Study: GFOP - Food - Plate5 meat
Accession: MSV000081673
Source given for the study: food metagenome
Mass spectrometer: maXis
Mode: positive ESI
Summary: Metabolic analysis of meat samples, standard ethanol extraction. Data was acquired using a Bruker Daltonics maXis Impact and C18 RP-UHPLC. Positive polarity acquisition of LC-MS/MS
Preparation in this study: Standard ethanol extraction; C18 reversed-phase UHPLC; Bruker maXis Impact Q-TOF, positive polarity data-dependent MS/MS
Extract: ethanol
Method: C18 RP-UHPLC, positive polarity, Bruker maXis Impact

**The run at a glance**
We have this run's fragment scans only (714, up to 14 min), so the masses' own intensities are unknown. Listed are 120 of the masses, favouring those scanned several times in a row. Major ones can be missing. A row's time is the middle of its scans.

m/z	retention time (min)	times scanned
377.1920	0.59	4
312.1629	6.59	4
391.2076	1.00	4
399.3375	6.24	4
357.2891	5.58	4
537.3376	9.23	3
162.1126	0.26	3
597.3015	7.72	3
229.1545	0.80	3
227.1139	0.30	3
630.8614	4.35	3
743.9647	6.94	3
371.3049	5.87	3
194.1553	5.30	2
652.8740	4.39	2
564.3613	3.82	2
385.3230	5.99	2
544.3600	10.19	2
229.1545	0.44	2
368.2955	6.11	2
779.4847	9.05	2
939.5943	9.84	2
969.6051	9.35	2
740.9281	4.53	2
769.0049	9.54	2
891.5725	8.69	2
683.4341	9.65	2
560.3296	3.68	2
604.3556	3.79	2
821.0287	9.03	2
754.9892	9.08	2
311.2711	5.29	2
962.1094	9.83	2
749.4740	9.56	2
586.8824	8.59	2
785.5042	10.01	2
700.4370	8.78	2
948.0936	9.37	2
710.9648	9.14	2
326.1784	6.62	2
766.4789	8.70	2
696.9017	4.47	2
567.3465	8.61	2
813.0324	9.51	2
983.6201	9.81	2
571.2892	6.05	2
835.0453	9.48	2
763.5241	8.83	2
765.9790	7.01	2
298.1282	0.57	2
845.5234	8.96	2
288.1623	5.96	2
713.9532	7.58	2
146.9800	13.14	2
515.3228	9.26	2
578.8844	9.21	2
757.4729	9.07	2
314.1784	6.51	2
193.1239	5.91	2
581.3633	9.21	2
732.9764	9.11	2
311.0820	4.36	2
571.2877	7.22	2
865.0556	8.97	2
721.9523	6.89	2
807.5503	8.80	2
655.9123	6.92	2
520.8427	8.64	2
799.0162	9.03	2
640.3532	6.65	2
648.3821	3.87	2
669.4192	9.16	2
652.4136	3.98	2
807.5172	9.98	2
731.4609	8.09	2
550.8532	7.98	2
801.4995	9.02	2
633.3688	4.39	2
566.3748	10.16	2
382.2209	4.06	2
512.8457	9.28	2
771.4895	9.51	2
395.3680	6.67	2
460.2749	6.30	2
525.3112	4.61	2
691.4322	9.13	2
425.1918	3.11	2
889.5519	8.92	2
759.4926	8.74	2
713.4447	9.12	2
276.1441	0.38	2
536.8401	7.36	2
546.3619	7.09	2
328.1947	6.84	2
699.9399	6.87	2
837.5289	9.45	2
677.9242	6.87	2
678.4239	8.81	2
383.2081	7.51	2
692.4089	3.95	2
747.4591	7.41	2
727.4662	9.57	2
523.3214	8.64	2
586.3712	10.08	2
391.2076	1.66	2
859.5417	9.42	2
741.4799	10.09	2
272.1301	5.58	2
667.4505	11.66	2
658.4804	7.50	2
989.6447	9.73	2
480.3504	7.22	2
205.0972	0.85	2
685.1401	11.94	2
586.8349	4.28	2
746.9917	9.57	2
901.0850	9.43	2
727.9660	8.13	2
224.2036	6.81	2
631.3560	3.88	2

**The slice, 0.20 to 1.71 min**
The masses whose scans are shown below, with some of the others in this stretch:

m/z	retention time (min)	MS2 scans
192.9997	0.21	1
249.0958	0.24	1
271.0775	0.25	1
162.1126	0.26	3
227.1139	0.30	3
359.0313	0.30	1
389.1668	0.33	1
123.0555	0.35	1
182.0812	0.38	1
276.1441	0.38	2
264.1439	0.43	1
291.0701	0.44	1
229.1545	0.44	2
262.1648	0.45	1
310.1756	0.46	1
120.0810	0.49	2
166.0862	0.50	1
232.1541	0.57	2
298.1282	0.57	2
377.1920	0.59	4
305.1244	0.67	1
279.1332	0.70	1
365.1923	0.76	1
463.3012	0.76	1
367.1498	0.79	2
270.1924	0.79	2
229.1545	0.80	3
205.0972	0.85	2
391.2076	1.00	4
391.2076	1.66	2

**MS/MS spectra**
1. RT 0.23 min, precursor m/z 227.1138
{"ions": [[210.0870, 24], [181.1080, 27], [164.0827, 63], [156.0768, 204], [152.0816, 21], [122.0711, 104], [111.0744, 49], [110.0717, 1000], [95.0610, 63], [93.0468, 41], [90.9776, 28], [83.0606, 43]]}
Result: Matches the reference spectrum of Carnosine. Formula C9H14N4O3, ion [M+H]+, structure NCCC(O)=NC(Cc1cnc[nH]1)C(=O)O. Class: Peptidomimetics.

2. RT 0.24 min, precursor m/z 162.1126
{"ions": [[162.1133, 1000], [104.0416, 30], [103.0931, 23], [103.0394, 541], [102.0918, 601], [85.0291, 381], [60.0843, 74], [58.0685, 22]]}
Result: Fragments: 103.0394 C4H7O3+, 102.0918 C5H12NO+, 85.0291 C4H5O2+. Composition C7H16NO3+; not identified further. (p = 1.00)

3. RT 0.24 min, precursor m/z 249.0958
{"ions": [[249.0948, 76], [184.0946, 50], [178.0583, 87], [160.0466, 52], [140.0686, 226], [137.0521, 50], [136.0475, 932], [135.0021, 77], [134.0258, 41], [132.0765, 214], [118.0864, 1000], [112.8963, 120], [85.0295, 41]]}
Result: Appears at about the same time as scan 1, and the two masses fit one molecule, C9H14N4O3, as [M+H]+ there and [M+Na]+ here. Likely Carnosine, NCCC(=O)NC(Cc1cnc[nH]1)C(=O)O (C9H14N4O3, [M+Na]+). (p = 0.82) Likely class: Peptidomimetics. Another ion of the same compound would help confirm this.

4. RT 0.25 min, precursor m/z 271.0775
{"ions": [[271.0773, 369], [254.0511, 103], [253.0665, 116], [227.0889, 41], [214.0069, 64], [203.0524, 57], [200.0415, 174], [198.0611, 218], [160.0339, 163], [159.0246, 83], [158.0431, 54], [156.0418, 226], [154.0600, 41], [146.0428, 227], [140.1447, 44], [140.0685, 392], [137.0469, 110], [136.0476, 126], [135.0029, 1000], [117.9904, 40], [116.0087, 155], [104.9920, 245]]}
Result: Appears at about the same time as scan 1, and together they fit one molecule, C9H14N4O3, as [M+H]+ there and [M+2Na-H]+ here. Without that clue: Precursor loses NH3 to 254.0511, H2O to 253.0665.

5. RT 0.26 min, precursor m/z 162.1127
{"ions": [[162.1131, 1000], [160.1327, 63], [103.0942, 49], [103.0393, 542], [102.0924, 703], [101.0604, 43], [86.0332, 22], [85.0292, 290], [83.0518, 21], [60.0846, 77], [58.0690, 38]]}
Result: Composition C7H16NO3+; not identified further. (p = 1.00)

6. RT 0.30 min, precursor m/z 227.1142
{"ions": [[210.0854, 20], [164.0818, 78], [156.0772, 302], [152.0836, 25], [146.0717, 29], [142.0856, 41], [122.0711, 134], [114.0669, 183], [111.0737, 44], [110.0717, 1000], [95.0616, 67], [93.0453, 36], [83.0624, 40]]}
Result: Carnosine, C9H14N4O3, [M+H]+, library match (level 2). SMILES NCCC(O)=NC(Cc1cnc[nH]1)C(=O)O

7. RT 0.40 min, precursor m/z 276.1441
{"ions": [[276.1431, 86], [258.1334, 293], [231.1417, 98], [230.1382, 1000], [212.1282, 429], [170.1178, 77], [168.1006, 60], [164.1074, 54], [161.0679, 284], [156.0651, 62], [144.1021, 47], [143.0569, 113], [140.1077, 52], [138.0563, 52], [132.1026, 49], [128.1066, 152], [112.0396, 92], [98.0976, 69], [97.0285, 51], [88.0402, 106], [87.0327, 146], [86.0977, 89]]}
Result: Peaks explained: 230.1382 C11H20NO4+, 212.1282 C11H18NO3+. Composition C12H22NO6+; not identified further. (p = 1.00) Likely class: Carboxylic acids and derivatives.

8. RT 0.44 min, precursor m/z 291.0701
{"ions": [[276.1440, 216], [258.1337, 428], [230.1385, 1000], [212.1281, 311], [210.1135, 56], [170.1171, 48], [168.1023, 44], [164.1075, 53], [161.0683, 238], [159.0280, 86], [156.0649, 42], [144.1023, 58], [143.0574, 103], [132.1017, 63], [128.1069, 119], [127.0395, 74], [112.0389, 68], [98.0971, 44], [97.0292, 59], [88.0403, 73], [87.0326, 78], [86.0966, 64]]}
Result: Composition C10H12N4NaO5+; not identified further. Much of the strong signal is not assigned to this ion.

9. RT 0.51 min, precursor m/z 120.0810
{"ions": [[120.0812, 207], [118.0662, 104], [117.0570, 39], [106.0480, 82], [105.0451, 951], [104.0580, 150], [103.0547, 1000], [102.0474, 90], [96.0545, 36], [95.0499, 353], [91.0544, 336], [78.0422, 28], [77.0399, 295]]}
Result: Peaks explained: 103.0547 C8H7+, 91.0544 C7H7+. Composition C8H10N+; not identified further. May be an in-source fragment. (p = 1.00)

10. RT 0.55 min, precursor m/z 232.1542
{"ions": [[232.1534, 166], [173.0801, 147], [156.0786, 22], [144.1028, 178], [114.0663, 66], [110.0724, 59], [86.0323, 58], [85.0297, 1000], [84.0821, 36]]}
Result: CAR 4:0, C11H21NO4, [M+H]+; acylcarnitine by its class-specific fragments.

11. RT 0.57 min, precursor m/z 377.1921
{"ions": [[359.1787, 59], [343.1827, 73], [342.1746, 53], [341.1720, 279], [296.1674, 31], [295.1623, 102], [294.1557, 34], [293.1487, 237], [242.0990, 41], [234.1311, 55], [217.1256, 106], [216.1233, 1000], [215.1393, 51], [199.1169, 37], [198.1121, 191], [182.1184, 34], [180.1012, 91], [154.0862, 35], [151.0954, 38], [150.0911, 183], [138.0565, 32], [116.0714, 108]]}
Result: Ion C16H29N2O8+, likely [M+H]+ of C16H28N2O8; structure open. (p = 0.98). Likely class: Carboxylic acids and derivatives.
Chance of each structure for C16H28N2O8 [M+H]+: CC(C)C(NCC(=O)C(O)C(O)C(O)CO)C(=O)N1CCCC1C(=O)O (in silico), p=0.14 | none of these, p=0.86

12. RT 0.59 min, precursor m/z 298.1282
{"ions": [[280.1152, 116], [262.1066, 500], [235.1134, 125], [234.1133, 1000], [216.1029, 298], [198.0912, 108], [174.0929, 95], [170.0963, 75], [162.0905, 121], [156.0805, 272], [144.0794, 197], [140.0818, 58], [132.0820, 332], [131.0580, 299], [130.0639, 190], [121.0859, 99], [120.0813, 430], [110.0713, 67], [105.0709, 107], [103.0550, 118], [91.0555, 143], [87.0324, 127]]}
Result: Ion C14H20NO6+, likely [M+H]+ of C14H19NO6; structure open. (p = 0.99). Likely class: Carboxylic acids and derivatives.
Chance of each structure for C14H19NO6 [M+H]+: O=C(O)C(Cc1ccccc1)NCC1(O)OCC(O)C1O, p=0.28 | O=CC(NC(Cc1ccccc1)C(=O)O)C(O)C(O)CO (in silico), p=0.05 | O=C(O)C(Cc1ccccc1)N=CC(O)C(O)C(O)CO (in silico), p=0.03 | none of these, p=0.64

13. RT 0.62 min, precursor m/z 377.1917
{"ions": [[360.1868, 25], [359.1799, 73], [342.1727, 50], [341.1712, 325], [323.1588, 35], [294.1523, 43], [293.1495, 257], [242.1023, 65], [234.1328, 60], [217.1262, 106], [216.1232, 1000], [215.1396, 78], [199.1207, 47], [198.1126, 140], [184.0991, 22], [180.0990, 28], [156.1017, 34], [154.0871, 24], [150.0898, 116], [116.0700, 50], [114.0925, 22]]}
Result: Assigned product ions: 341.1712 C16H25N2O6+, 216.1232 C10H18NO4+. Ion C16H29N2O8+, likely [M+H]+ of C16H28N2O8; structure open. (p = 1.00). Likely class: Carboxylic acids and derivatives.
Chance of each structure for C16H28N2O8 [M+H]+: CC(C)C(NCC(=O)C(O)C(O)C(O)CO)C(=O)N1CCCC1C(=O)O (in silico), p=0.14 | none of these, p=0.86

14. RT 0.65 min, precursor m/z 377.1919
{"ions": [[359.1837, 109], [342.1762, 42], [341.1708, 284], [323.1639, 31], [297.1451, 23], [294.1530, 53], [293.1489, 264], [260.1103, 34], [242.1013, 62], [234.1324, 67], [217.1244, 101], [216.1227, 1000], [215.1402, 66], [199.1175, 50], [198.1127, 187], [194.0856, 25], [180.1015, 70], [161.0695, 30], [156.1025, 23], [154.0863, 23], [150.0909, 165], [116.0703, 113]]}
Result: Ion C16H29N2O8+, likely [M+H]+ of C16H28N2O8; structure open. (p = 0.99).
Chance of each structure for C16H28N2O8 [M+H]+: CC(C)C(NCC(=O)C(O)C(O)C(O)CO)C(=O)N1CCCC1C(=O)O (in silico), p=0.14 | none of these, p=0.86

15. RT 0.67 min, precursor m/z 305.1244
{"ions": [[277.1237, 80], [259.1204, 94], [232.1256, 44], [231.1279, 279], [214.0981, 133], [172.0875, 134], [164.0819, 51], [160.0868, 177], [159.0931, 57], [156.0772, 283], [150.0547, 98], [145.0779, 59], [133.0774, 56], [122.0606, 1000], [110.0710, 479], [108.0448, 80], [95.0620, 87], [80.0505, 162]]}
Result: Ion C14H17N4O4+, likely [M+H]+ of C14H16N4O4; structure open. (p = 0.83).
Chance of each structure for C14H16N4O4 [M+H]+: O=Cc1cccn1CCC(=O)NC(Cc1cnc[nH]1)C(=O)O (in silico), p=0.14 | CC(=O)c1cccn1CC(=O)NC(Cc1cnc[nH]1)C(=O)O (in silico), p=0.03 | none of these, p=0.83

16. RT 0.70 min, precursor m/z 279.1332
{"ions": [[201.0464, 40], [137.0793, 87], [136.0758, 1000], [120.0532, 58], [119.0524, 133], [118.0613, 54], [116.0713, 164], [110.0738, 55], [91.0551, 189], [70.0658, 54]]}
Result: Assigned ions: 136.0758 C8H10NO+, 116.0713 C5H10NO2+, 91.0551 C7H7+, 70.0658 C4H8N+. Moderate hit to tyrosyl-proline, NC(Cc1ccc(O)cc1)C(=O)N1CCCC1C(=O)O; C14H18N2O4 as [M+H]+. The formula is firmer than the structure.

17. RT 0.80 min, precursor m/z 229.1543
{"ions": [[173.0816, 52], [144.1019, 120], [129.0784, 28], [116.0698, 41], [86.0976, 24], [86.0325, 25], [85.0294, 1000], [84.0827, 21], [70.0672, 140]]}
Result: Composition C11H21N2O3+; not identified further. This scan alone may not settle the call. (p = 0.91)

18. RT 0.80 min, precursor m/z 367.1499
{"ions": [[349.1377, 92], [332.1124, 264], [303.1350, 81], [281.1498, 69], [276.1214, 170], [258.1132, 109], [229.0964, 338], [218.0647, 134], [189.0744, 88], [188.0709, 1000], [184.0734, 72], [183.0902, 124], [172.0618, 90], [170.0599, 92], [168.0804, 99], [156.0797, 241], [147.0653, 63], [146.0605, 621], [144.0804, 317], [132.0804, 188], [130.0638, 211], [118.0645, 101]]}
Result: C17H22N2O7, [M+H]+: 1-beta-D-Glucopyranosyl-L-tryptophan or an isomer (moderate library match). NC(Cc1cn(C2OC(CO)C(O)C(O)C2O)c2ccccc12)C(=O)O. (Nucleosides, nucleotides, and analogues > Nucleoside and nucleotide analogues)

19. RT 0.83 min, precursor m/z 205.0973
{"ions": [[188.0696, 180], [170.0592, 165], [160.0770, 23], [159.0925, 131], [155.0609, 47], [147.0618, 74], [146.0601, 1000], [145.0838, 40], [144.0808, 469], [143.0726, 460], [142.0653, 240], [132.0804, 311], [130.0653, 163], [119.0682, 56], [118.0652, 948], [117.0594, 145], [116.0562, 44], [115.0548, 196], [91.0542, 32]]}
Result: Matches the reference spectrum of Tryptophan. Formula C11H12N2O2, ion [M+H]+, structure C(=O)(O)C(N)Cc1c[nH]c2ccccc12. Regioisomers cannot be ruled out by MS2.

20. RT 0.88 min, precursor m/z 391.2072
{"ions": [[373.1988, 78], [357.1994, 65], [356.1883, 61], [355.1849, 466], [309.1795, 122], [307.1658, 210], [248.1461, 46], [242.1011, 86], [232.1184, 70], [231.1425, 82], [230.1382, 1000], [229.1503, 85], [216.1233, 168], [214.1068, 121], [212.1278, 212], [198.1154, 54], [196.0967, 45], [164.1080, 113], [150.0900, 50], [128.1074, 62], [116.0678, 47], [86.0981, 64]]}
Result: Ion C17H31N2O8+, likely [M+H]+ of C17H30N2O8; structure open. (p = 0.91). Likely class: Carboxylic acids and derivatives.
Chance of each structure for C17H30N2O8 [M+H]+: CC(C)CC(NCC(=O)C(O)C(O)C(O)CO)C(=O)N1CCCC1C(=O)O (in silico), p=0.17 | CCC(C)C(NCC(=O)C(O)C(O)C(O)CO)C(=O)N1CCCC1C(=O)O (in silico), p=0.03 | none of these, p=0.80

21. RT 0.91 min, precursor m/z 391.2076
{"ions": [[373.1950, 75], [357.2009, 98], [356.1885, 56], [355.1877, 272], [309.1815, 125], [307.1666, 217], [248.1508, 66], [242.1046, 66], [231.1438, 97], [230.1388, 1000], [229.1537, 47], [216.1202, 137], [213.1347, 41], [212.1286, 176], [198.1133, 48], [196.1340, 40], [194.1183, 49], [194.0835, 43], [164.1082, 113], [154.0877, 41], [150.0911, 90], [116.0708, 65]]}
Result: Ion C17H31N2O8+, likely [M+H]+ of C17H30N2O8; structure open. (p = 0.91). Likely class: Carboxylic acids and derivatives.
Chance of each structure for C17H30N2O8 [M+H]+: CC(C)CC(NCC(=O)C(O)C(O)C(O)CO)C(=O)N1CCCC1C(=O)O (in silico), p=0.17 | CCC(C)C(NCC(=O)C(O)C(O)C(O)CO)C(=O)N1CCCC1C(=O)O (in silico), p=0.03 | none of these, p=0.80

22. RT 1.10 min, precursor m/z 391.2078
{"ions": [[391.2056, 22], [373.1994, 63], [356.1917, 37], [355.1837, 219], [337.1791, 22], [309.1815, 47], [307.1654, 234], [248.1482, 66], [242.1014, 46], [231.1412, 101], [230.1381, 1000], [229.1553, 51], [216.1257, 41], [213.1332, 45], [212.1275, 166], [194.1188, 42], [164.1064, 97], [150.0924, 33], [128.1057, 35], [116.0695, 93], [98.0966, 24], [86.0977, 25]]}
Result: Fragment formulas: 307.1654 C16H23N2O4+, 230.1381 C11H20NO4+, 212.1275 C11H18NO3+. Ion C17H31N2O8+, likely [M+H]+ of C17H30N2O8; structure open. (p = 0.94). Likely class: Carboxylic acids and derivatives.
Chance of each structure for C17H30N2O8 [M+H]+: CC(C)CC(NCC(=O)C(O)C(O)C(O)CO)C(=O)N1CCCC1C(=O)O (in silico), p=0.17 | CCC(C)C(NCC(=O)C(O)C(O)C(O)CO)C(=O)N1CCCC1C(=O)O (in silico), p=0.03 | none of these, p=0.80

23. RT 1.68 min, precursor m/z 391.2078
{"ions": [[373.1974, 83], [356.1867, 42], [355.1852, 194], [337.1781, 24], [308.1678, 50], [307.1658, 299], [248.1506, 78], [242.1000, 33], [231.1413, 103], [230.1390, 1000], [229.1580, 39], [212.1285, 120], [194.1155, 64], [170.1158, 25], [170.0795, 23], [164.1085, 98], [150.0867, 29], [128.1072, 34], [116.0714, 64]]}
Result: Ion C17H31N2O8+, likely [M+H]+ of C17H30N2O8; structure open. (p = 0.94). Likely class: Carboxylic acids and derivatives.
Chance of each structure for C17H30N2O8 [M+H]+: CC(C)CC(NCC(=O)C(O)C(O)C(O)CO)C(=O)N1CCCC1C(=O)O (in silico), p=0.17 | CCC(C)C(NCC(=O)C(O)C(O)C(O)CO)C(=O)N1CCCC1C(=O)O (in silico), p=0.03 | none of these, p=0.80

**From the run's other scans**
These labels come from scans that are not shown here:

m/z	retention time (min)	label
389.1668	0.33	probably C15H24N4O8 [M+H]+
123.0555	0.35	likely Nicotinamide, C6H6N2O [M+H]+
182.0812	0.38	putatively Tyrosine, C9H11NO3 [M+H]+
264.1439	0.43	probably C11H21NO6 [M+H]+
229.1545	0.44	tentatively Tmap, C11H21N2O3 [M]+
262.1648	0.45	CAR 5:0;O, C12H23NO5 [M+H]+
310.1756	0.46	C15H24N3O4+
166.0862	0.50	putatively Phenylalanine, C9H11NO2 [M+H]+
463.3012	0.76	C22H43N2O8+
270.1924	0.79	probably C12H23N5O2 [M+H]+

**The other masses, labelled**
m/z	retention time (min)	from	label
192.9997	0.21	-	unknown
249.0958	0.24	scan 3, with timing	probably [M+Na]+ of the molecule that gives 227.1139 (putatively Carnosine)
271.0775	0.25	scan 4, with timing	probably [M+2Na-H]+ of the molecule that gives 227.1139 (putatively Carnosine)
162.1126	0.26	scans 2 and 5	C7H16NO3+
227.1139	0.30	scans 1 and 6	putatively Carnosine, C9H14N4O3 [M+H]+
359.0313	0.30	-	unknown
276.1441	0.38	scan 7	C12H22NO6+
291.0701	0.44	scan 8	probably C10H12N4NaO5+ (the spectrum may be mixed)
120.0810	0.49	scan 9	C8H10N+
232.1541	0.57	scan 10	CAR 4:0, C11H21NO4 [M+H]+
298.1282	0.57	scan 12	probably C14H19NO6 [M+H]+
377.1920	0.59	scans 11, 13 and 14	probably C16H28N2O8 [M+H]+
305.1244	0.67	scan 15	probably C14H16N4O4 [M+H]+
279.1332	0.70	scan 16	tentatively tyrosyl-proline or an isomer, C14H18N2O4 [M+H]+
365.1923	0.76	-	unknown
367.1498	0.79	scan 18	tentatively 1-beta-D-Glucopyranosyl-L-tryptophan or an isomer, C17H22N2O7 [M+H]+
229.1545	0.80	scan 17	probably C11H21N2O3+
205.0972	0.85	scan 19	putatively Tryptophan, C11H12N2O2 [M+H]+
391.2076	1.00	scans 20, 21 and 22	probably C17H30N2O8 [M+H]+
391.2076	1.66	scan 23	probably C17H30N2O8 [M+H]+

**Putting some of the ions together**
- At 0.30 min, 3 masses probably come from one molecule, putatively Carnosine (C9H14N4O3): 227.1139 [M+H]+, 249.0958 [M+Na]+ and 271.0775 [M+2Na-H]+.